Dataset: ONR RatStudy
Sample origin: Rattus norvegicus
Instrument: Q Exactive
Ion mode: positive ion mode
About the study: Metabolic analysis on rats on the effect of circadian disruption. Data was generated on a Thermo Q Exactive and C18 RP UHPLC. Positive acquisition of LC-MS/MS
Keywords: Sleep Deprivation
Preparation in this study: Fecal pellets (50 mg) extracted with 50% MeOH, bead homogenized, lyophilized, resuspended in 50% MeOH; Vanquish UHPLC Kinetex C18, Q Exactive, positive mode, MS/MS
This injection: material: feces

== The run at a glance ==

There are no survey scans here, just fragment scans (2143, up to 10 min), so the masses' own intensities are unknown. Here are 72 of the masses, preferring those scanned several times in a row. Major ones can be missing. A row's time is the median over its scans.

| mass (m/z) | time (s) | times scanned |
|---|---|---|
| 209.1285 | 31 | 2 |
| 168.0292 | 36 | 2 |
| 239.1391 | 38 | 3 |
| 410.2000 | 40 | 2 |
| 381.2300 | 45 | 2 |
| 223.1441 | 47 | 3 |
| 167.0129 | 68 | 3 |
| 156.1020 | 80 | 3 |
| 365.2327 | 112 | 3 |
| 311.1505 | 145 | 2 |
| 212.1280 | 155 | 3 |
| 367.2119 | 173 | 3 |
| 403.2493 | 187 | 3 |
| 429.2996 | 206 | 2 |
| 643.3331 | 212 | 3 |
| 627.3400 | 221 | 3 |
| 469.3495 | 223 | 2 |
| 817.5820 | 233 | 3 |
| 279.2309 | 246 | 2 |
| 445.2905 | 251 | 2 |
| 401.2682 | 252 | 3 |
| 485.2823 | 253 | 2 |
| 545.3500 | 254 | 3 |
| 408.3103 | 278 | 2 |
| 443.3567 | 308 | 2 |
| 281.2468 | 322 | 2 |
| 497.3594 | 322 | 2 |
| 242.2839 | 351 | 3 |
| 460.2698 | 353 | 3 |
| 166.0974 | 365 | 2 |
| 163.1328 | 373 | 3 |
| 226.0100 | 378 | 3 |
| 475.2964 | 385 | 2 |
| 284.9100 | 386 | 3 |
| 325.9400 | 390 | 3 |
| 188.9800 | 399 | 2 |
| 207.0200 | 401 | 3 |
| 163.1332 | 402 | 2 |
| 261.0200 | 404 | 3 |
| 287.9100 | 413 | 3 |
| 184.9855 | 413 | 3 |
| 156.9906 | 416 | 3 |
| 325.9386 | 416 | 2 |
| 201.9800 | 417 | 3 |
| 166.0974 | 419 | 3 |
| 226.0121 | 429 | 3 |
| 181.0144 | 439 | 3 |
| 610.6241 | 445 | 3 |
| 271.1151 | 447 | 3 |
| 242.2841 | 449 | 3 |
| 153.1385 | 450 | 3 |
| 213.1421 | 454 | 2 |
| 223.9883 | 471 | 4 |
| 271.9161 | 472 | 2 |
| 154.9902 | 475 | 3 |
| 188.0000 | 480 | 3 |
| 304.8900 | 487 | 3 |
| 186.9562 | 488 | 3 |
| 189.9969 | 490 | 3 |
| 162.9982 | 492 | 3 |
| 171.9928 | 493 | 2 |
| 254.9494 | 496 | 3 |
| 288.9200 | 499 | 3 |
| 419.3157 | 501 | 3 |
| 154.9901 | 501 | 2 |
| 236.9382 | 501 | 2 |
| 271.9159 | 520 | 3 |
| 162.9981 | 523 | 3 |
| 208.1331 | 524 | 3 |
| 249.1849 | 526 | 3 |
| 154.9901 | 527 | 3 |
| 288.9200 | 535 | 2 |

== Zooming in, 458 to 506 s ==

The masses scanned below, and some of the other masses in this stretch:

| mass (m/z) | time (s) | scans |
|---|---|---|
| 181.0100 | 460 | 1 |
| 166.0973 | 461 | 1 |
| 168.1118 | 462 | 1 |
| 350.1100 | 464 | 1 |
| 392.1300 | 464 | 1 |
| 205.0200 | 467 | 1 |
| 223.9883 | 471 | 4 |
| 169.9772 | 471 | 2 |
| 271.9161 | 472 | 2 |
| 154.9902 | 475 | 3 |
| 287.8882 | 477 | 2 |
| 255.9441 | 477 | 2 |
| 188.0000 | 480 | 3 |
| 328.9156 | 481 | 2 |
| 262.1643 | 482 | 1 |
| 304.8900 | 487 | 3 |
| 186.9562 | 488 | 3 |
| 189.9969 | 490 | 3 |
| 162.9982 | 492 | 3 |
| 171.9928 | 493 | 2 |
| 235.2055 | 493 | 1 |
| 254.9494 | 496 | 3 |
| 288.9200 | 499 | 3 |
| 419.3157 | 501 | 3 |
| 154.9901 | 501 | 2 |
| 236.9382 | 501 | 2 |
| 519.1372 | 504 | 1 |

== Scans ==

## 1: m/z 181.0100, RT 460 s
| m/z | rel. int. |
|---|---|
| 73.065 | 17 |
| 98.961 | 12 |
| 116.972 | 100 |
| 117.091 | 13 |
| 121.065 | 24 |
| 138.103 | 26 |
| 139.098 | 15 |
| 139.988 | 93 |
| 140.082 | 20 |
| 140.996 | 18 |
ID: Reads as inorganic or metal-containing ion. A better scan would help confirm this. Estimated probability 0.78.

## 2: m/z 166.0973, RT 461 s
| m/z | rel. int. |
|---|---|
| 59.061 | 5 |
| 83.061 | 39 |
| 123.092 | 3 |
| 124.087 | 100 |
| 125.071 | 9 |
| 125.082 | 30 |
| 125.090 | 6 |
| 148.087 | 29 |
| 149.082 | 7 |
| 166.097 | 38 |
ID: Ion C8H12N3O+, likely [M+H]+ of C8H11N3O; structure open. Estimated probability 0.88.
Peak assignments:
- m/z 59.061 C2H7N2+
- m/z 83.061 C4H7N2+
- m/z 124.087 C6H10N3+
- m/z 125.071 C6H9N2O+
- m/z 148.087 C8H10N3+
- m/z 166.097 precursor
Structure candidates for C8H11N3O [M+H]+, most likely first:
- N-(2,5-dimethylpyrimidin-4-yl)acetamide, CC(=O)Nc1nc(C)ncc1C (in silico) 9%
- CC(=O)Nc1cnc(C)nc1C (in silico) 4%
- CC(=O)Nc1nc(C)cnc1C (in silico) 4%
- other 83%

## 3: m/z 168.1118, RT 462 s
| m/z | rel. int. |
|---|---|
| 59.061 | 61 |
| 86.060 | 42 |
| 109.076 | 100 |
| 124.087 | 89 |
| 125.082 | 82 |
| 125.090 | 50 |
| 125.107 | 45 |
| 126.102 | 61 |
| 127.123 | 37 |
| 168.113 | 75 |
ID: Ion C8H14N3O+, likely [M+H]+ of C8H13N3O; structure open. Estimated probability 0.83.
Peak assignments:
- m/z 59.061 C2H7N2+
- m/z 86.060 C4H8NO+
- m/z 109.076 C6H9N2+
- m/z 124.087 C6H10N3+
- m/z 125.107 C7H13N2+
- m/z 126.102 C6H12N3+
- m/z 168.113 precursor

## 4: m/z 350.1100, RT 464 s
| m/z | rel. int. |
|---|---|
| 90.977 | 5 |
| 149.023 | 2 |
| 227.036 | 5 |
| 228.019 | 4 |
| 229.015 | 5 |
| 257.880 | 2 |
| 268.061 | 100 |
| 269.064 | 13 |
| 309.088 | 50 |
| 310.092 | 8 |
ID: No formula scored well. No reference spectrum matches.

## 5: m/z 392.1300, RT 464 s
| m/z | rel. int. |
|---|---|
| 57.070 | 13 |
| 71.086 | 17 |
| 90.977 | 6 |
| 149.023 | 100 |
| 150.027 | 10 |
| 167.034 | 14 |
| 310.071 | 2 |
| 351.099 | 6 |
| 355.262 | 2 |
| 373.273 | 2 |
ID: By mass alone: 71.086 C5H11+, 57.070 C4H9+. No formula scored well. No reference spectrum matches.

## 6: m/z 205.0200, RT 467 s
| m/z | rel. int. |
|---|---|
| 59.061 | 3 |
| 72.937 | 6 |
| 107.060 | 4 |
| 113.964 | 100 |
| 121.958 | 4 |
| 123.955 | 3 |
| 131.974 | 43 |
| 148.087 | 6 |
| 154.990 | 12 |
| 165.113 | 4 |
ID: Reads as inorganic or metal-containing ion. Estimated probability 0.80.

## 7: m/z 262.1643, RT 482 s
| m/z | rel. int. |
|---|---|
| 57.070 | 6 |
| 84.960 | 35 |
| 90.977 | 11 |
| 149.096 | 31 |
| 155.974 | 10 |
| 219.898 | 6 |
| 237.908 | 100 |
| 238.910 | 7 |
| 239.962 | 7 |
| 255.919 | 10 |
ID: Ion formula probably C12H24NO5+. This spectrum alone may not be enough to confirm it. Some main peaks are unassigned, so the spectrum may be mixed.

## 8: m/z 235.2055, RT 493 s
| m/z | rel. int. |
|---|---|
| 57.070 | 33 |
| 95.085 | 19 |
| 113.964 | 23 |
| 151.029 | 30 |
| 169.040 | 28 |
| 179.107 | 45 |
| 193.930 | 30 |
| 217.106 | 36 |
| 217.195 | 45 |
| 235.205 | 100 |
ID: Ion formula probably C16H27O+.

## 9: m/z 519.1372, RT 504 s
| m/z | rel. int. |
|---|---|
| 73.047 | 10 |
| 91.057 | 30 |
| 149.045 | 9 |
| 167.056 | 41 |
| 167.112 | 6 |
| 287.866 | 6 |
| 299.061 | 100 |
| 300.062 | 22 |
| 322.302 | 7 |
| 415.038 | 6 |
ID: Reads as siloxane background ion. Estimated probability 0.95.

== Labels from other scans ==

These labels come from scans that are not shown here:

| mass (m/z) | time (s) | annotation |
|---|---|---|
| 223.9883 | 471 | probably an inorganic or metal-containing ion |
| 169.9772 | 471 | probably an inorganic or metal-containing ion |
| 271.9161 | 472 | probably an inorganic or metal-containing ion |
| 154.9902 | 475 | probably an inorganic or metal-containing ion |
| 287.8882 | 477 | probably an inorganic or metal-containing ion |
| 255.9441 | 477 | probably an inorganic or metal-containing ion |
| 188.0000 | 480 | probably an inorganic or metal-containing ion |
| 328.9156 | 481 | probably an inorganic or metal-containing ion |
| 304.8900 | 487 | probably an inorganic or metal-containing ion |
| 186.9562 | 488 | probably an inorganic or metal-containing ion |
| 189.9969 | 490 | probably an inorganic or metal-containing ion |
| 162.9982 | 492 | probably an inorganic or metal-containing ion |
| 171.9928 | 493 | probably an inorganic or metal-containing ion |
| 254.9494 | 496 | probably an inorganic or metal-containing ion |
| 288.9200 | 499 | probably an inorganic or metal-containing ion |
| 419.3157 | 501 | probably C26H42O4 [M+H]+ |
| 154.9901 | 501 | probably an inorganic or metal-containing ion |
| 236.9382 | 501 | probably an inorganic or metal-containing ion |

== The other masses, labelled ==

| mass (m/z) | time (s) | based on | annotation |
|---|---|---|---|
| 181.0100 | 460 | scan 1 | probably an inorganic or metal-containing ion |
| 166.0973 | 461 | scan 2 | probably C8H11N3O [M+H]+ |
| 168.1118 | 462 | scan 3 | probably C8H13N3O [M+H]+ |
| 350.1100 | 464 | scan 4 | unassigned |
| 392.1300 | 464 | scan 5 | unassigned |
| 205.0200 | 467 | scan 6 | probably an inorganic or metal-containing ion |
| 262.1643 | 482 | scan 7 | tentatively C12H24NO5+ (the spectrum may be mixed) |
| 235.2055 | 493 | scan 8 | tentatively C16H27O+ |
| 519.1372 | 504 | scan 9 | probably a siloxane background ion |